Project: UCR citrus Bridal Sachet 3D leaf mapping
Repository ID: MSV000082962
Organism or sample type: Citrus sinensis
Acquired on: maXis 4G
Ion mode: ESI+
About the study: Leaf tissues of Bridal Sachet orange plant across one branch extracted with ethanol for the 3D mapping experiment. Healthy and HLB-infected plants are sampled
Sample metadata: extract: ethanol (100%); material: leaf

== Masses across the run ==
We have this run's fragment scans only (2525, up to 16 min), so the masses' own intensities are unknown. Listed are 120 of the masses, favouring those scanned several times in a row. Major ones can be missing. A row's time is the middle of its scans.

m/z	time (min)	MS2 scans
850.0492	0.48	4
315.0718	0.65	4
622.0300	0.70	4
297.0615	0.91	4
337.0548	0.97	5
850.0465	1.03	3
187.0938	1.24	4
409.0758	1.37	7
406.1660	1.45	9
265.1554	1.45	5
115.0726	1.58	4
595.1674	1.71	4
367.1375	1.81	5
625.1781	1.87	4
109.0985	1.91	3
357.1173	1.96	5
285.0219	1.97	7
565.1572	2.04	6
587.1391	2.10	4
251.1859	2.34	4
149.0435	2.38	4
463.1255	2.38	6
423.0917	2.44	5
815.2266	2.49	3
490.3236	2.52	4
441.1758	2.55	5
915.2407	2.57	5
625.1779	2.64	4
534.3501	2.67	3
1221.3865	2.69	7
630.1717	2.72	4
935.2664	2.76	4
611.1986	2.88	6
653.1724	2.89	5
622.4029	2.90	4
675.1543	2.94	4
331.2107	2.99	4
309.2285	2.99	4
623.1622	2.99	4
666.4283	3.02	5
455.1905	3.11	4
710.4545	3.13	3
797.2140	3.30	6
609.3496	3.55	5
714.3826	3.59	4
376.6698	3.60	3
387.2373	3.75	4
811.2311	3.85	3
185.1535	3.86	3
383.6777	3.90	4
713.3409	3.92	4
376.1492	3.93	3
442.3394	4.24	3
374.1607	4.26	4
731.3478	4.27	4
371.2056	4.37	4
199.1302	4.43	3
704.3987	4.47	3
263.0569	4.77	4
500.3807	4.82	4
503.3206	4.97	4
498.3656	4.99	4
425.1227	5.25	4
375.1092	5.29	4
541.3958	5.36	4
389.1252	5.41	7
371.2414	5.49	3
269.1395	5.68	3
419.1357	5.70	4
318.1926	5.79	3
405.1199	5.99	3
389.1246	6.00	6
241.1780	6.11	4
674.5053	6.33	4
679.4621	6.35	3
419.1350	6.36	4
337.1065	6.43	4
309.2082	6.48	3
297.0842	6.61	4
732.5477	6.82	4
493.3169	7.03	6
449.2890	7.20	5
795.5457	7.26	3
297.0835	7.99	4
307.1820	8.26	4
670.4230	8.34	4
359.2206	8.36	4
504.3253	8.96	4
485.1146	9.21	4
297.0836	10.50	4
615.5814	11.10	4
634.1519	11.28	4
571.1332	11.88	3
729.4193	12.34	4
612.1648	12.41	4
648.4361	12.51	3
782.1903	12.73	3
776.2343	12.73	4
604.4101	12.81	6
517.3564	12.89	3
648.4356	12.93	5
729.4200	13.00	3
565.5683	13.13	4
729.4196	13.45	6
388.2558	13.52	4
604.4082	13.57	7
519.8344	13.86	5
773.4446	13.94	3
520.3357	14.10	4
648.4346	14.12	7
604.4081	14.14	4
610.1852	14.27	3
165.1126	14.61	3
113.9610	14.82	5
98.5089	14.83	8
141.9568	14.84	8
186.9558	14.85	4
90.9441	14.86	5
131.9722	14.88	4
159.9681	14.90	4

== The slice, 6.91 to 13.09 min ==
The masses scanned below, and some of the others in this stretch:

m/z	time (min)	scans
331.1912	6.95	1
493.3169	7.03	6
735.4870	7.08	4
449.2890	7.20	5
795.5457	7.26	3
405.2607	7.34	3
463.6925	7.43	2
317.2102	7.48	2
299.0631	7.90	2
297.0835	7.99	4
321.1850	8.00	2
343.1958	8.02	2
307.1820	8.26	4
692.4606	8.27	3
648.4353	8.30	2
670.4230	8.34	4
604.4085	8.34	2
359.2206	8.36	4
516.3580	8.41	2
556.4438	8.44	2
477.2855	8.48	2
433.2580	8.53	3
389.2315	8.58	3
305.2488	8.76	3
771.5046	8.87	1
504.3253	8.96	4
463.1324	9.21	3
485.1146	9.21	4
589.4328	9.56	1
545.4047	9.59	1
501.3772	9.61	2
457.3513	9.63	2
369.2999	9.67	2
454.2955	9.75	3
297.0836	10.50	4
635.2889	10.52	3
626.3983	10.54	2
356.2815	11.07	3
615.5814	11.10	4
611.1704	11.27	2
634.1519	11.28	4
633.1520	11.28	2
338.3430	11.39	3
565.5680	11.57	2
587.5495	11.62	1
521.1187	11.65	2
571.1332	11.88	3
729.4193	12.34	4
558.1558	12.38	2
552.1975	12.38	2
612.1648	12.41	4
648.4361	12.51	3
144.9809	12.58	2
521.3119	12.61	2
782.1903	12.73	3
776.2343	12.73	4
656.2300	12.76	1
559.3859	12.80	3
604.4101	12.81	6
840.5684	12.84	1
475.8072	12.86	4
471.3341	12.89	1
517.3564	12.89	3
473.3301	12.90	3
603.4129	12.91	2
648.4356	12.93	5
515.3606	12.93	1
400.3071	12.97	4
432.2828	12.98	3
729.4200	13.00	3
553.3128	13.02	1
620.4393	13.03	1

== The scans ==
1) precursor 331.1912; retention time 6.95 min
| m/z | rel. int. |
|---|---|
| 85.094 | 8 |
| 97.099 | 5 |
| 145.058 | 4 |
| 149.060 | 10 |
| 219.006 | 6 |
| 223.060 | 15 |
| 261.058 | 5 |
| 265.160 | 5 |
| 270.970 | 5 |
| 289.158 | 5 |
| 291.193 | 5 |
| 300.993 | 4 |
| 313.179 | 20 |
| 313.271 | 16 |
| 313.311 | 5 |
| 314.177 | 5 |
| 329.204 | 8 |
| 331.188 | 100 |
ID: Best ion formula, uncertain: C20H27O4+. A better scan would help confirm this.

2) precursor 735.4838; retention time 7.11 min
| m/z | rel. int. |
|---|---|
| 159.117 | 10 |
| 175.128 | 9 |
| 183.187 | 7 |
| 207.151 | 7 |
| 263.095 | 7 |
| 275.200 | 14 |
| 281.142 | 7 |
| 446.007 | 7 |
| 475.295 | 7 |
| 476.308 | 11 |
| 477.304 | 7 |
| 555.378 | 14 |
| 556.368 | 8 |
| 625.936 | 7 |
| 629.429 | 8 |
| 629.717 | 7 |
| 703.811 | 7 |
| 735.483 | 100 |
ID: Best ion formula, uncertain: C38H71O13+. Another ion of the same compound would help confirm this.

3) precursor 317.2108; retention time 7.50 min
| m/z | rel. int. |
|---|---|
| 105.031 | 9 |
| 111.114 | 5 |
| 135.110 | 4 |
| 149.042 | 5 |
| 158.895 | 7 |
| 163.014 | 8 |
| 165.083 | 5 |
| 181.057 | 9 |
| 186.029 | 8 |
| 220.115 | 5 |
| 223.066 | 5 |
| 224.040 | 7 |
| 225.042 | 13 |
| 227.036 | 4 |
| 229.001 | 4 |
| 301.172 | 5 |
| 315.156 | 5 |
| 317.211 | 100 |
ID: Composition C18H30NaO3+; not identified further. Another ion of the same compound would help confirm this.

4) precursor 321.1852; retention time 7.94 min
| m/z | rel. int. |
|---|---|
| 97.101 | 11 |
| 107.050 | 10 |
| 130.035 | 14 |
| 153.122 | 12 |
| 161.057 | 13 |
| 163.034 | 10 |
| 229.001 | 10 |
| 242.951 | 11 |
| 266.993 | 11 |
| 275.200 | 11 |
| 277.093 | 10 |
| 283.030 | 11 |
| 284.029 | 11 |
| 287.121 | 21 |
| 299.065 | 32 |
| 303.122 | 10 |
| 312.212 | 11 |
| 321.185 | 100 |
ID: Fragments with one fitting formula: 97.101 C7H13+.

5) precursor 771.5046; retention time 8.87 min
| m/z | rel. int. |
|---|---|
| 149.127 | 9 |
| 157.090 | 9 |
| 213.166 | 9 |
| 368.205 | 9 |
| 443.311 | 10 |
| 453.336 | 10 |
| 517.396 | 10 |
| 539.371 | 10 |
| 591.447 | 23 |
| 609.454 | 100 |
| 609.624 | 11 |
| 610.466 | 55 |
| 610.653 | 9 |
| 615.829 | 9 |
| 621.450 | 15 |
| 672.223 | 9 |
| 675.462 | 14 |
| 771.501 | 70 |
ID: Precursor loses C6H10O5 to 609.454. Fragments with one fitting formula: 149.127 C6H17N2O2+.

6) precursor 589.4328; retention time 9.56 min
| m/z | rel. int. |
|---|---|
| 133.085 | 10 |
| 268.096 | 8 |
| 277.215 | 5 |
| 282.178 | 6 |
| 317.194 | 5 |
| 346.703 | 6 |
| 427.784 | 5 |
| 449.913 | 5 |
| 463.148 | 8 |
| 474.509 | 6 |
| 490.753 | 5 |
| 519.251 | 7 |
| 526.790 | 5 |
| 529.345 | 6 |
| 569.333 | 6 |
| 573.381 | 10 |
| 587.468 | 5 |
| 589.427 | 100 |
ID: Best ion formula, uncertain: C30H62NaO9+. Another ion of the same compound would help confirm this.

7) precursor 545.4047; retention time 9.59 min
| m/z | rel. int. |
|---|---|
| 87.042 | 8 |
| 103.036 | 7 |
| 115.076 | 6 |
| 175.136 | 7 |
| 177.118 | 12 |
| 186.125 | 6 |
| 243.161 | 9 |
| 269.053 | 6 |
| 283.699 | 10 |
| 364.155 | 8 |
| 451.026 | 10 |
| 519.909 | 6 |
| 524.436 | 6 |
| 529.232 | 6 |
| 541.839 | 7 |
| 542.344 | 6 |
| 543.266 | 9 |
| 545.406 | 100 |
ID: Best ion formula, uncertain: C28H58NaO8+. Another ion of the same compound would help confirm this.

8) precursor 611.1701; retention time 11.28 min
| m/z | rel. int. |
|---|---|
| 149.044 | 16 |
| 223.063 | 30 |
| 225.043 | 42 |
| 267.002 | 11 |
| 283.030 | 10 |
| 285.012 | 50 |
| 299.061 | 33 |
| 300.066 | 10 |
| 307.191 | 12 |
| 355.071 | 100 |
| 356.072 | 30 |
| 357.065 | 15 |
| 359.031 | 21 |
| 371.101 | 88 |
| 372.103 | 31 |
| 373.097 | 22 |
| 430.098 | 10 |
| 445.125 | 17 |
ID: Reads as siloxane background ion.

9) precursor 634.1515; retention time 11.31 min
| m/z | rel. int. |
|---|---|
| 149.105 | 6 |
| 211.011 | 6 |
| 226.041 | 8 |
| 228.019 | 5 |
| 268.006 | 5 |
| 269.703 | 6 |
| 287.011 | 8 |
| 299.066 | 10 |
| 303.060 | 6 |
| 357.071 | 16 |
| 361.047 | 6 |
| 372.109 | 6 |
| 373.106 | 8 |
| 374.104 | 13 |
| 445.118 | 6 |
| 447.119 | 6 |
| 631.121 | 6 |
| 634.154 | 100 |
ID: Ranked ion formulas (unconfirmed): C30H29NNaO13+, score 0.08.

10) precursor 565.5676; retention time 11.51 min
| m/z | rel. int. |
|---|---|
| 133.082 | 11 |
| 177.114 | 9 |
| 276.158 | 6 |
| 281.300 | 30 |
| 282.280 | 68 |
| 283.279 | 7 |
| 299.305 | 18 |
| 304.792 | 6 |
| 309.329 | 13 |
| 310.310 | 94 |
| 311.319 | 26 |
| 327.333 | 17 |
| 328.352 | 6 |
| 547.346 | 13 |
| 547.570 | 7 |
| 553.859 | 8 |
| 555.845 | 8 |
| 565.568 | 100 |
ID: Best ion formula, uncertain: C36H73N2O2+.
Ranked candidates for C36H72N2O2 [M+H]+:
N-[2-(hexadecanoylamino)ethyl]octadecanamide, CCCCCCCCCCCCCCCCCC(=O)NCCNC(=O)CCCCCCCCCCCCCCC 0.32
N-[4-(hexadecanoylamino)butyl]hexadecanamide, CCCCCCCCCCCCCCCC(=O)NCCCCNC(=O)CCCCCCCCCCCCCCC 0.06
something else 0.62
Peak assignments:
282.280 C18H36NO+
299.305 C18H39N2O+
310.310 C20H40NO+
327.333 C20H43N2O+
565.568 C36H73N2O2+ (precursor)

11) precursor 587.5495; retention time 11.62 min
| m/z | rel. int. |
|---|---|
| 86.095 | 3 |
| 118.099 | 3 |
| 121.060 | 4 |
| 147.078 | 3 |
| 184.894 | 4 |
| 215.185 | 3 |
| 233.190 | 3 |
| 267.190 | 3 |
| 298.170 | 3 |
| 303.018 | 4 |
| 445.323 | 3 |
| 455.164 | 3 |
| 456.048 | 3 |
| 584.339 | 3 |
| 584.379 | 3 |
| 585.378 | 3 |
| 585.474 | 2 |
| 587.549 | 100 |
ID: Composition C36H72N2NaO2+; not identified further. Another ion of the same compound would help confirm this.

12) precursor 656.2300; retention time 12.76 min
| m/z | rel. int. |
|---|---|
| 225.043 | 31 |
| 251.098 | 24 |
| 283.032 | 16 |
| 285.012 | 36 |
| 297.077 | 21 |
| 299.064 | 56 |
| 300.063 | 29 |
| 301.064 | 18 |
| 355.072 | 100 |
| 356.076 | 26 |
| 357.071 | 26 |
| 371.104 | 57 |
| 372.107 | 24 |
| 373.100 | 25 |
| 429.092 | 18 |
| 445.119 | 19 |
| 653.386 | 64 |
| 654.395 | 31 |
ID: Reads as siloxane background ion.

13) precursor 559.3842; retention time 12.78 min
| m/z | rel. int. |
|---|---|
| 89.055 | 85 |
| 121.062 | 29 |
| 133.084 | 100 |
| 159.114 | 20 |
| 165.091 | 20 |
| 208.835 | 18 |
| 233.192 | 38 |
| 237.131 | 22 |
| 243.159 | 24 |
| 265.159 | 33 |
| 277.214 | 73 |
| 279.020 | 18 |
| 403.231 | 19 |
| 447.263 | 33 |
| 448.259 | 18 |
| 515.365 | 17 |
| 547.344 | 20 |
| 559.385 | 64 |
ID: Best ion formula, uncertain: C30H55O9+. Much of the strong signal is not assigned to this ion.

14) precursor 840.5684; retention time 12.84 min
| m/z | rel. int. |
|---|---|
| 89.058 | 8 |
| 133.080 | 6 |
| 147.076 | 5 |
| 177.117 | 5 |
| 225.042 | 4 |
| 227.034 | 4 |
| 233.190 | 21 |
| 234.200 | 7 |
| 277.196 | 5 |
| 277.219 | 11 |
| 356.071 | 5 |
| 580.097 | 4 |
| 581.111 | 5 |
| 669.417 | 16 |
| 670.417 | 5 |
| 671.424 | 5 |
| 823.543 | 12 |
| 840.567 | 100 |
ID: Composition C42H82NO15+; not identified further. A better scan would help confirm this.

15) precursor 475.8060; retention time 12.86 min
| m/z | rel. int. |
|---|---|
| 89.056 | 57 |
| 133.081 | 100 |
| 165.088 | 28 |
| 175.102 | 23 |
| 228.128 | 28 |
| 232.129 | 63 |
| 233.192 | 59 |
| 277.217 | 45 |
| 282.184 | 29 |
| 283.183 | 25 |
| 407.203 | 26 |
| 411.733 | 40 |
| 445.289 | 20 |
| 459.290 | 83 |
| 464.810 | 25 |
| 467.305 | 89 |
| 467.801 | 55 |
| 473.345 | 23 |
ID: Not annotated.

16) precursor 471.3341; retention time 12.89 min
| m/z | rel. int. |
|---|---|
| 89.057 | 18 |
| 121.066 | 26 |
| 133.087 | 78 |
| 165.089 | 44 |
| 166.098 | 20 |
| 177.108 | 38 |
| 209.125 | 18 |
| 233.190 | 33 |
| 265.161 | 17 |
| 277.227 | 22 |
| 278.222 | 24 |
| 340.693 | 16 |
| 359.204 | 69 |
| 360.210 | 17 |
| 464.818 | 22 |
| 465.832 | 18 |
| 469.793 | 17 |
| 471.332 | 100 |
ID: Best ion formula, uncertain: C26H47O7+. A better scan would help confirm this.

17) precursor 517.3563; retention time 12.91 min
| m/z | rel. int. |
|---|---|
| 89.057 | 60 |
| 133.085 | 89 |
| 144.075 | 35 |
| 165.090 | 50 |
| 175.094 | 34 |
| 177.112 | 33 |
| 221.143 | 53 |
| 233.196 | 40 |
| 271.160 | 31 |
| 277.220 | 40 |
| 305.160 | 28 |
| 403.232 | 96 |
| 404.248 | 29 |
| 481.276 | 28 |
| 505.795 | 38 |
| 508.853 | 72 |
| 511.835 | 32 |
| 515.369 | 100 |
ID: Best ion formula, uncertain: C31H49O6+. A better scan would help confirm this. Much of the strong signal is not assigned to this ion.

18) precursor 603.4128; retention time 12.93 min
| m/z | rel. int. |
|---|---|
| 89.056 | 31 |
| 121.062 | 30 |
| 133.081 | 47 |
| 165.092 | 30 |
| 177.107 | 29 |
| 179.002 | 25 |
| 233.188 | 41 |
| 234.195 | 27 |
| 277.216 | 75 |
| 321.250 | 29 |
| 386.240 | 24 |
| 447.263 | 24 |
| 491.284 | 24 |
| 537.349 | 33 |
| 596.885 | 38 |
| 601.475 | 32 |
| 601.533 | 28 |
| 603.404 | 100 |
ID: Best ion formula, uncertain: C32H59O10+. A better scan would help confirm this. Much of the strong signal is not assigned to this ion.

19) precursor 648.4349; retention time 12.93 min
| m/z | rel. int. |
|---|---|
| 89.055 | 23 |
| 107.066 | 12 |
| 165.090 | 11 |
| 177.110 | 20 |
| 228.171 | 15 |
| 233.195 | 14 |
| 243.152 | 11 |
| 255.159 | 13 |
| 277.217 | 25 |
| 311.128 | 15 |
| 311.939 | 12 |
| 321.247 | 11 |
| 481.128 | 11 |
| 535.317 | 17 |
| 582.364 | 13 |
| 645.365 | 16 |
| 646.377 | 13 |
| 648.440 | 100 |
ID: Best ion formula, uncertain: C34H63O11+. The selected precursor is its M+1 isotope peak.

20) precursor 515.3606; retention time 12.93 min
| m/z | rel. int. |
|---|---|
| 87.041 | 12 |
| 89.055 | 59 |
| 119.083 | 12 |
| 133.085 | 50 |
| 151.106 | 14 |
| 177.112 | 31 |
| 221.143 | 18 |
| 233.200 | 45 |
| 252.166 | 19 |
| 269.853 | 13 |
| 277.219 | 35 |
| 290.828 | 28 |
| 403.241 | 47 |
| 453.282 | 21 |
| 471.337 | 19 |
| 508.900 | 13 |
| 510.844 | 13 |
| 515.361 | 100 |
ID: Best ion formula, uncertain: C28H51O8+. A better scan would help confirm this. Much of the strong signal is not assigned to this ion.

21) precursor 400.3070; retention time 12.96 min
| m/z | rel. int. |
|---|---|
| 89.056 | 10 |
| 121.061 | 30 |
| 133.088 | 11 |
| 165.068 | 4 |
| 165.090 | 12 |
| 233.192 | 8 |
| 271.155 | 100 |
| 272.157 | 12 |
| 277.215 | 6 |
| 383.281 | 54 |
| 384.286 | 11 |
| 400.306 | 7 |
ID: Tentatively Triton X-45(n=4), CC(C)(C)CC(C)(C)c1ccc(OCCOCCOCCOCCO)cc1 (C22H38O5, [M+NH4]+). Likely class: Benzene and substituted derivatives.
Ranked candidates for C22H38O5 [M+NH4]+:
Triton X-45(n=4), CC(C)(C)CC(C)(C)c1ccc(OCCOCCOCCOCCO)cc1 0.67
CCCCCC(C)(C)c1ccc(OCCOCCOCCOCCO)cc1 0.03
something else 0.30
Peak assignments:
165.090 C10H13O2+
271.155 C14H23O5+ (loss of C8H19N)
383.281 C22H39O5+ (loss of NH3)
400.306 C22H42NO5+ (precursor)

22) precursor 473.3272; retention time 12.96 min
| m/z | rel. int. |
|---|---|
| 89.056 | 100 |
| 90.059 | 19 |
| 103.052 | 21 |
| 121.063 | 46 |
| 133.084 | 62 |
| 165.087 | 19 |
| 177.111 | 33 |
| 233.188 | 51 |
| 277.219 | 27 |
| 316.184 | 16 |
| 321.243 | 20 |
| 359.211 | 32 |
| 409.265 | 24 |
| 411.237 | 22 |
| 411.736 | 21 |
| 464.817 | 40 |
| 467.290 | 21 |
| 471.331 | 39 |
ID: Best ion formula, uncertain: C26H47O7+. The selected precursor is its M+2 isotope peak.

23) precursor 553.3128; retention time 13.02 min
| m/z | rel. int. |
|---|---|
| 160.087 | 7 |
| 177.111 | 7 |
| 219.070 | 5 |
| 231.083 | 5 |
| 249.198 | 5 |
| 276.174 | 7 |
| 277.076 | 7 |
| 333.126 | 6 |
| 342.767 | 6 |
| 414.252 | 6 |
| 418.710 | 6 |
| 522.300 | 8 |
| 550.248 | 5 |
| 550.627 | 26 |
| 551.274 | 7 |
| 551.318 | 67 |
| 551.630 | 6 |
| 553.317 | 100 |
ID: Best ion formula, uncertain: C28H50KO8+. Another ion of the same compound would help confirm this.

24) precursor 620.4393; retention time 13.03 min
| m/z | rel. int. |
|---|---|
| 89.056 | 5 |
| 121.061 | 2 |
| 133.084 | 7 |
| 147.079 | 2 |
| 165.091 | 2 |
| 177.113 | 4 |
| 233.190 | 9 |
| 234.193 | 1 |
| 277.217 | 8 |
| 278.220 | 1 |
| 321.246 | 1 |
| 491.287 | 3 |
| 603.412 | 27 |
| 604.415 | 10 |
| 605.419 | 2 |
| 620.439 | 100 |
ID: Tentatively Igepal CA, CC(C)(C)CC(C)(C)c1ccc(OCCOCCOCCOCCOCCOCCOCCOCCOCCO)cc1 (C32H58O10, [M+NH4]+). Likely class: Benzene and substituted derivatives.
Ranked candidates for C32H58O10 [M+NH4]+:
Igepal CA, CC(C)(C)CC(C)(C)c1ccc(OCCOCCOCCOCCOCCOCCOCCOCCOCCO)cc1 0.60
CCCCCCCCc1ccc(OCCOCCOCCOCCOCCOCCOCCOCCOCCO)cc1 0.13
something else 0.27
Peak assignments:
133.084 C6H13O3+
147.079 C10H11O+
165.091 C10H13O2+
177.113 C8H17O4+
233.190 C16H25O+
277.217 C18H29O2+
491.287 C24H43O10+ (loss of C8H19N)
603.412 C32H59O10+ (loss of NH3)
620.439 C32H62NO10+ (precursor)

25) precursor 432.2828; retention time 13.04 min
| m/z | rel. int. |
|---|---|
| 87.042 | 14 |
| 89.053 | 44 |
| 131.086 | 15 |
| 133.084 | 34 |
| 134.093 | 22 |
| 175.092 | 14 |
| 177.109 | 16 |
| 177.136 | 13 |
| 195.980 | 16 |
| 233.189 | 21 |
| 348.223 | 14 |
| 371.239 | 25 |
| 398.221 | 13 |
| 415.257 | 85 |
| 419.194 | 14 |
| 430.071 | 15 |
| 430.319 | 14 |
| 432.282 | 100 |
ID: Best ion formula, uncertain: C18H42NO10+. A better scan would help confirm this.

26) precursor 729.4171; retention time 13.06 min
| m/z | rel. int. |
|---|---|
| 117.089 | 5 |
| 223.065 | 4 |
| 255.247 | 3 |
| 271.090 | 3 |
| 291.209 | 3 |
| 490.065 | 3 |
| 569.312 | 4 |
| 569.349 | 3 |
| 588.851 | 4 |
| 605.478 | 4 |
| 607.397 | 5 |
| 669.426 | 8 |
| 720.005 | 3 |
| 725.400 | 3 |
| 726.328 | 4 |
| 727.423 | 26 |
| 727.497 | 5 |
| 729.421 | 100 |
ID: Best ion formula, uncertain: C39H62NaO11+. A better scan would help confirm this.

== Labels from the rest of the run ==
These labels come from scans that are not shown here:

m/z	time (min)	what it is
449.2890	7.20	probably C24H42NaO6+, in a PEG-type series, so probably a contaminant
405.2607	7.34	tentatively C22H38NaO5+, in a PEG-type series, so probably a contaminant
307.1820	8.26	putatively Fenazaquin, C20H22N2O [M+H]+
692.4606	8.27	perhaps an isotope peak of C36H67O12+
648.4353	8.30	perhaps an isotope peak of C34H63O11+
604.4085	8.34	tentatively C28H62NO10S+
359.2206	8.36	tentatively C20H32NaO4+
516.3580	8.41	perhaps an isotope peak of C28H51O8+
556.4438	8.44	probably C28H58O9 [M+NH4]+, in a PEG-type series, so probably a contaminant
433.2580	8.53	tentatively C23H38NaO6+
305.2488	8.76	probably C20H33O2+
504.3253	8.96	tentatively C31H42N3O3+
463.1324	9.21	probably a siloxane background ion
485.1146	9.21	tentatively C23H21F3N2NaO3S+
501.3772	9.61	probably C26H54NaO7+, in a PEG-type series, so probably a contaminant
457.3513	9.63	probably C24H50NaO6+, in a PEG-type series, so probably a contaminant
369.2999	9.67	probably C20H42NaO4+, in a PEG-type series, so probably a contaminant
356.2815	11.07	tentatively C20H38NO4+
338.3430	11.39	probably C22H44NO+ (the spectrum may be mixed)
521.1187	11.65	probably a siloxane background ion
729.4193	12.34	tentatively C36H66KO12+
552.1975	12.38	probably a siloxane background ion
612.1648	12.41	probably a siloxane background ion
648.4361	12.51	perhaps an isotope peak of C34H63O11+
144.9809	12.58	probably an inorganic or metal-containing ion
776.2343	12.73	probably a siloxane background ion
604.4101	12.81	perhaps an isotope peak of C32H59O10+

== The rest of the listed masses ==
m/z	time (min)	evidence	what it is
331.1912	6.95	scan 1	tentatively C20H27O4+
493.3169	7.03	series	likely a PEG-type polymer or detergent, in a series 44.026 Da apart in neutral mass
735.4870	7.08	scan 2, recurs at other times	tentatively C38H71O13+ (perhaps background, or a peak's tail)
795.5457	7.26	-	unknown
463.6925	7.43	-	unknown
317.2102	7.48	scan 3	probably C18H30NaO3+
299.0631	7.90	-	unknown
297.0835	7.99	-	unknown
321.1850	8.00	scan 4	unknown
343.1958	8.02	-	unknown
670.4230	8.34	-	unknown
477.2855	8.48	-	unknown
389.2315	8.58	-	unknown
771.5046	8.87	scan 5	unknown
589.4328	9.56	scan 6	tentatively C30H62NaO9+, in a PEG-type series, so probably a contaminant
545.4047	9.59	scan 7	tentatively C28H58NaO8+, in a PEG-type series, so probably a contaminant
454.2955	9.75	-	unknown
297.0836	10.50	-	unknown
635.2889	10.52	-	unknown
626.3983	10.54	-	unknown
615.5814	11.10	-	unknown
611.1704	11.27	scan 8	probably a siloxane background ion
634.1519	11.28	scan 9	unknown
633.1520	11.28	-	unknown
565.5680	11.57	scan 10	tentatively C36H73N2O2+
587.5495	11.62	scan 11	probably C36H72N2NaO2+
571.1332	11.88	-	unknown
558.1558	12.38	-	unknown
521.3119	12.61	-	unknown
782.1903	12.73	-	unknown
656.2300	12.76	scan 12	probably a siloxane background ion
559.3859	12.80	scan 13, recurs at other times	tentatively C30H55O9+ (the spectrum may be mixed) (perhaps background, or a peak's tail)
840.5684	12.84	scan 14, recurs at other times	probably C42H82NO15+ (perhaps background, or a peak's tail)
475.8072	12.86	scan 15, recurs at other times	unknown (perhaps background, or a peak's tail)
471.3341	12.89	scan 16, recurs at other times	tentatively C26H47O7+ (perhaps background, or a peak's tail)
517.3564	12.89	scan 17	tentatively C31H49O6+ (the spectrum may be mixed)
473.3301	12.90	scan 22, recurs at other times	perhaps an isotope peak of C26H47O7+ (perhaps background, or a peak's tail)
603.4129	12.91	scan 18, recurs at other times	tentatively C32H59O10+ (the spectrum may be mixed) (perhaps background, or a peak's tail)
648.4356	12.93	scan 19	perhaps an isotope peak of C34H63O11+
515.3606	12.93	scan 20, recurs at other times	tentatively C28H51O8+ (the spectrum may be mixed) (perhaps background, or a peak's tail)
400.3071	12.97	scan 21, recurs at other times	tentatively Triton X-45(n=4), C22H38O5 [M+NH4]+, usually a lab contaminant (perhaps background, or a peak's tail)
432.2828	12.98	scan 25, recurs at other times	tentatively C18H42NO10+ (perhaps background, or a peak's tail)
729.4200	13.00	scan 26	tentatively C39H62NaO11+
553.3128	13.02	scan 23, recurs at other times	tentatively C28H50KO8+ (perhaps background, or a peak's tail)
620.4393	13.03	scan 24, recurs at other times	tentatively Igepal CA, C32H58O10 [M+NH4]+, usually a lab contaminant (perhaps background, or a peak's tail)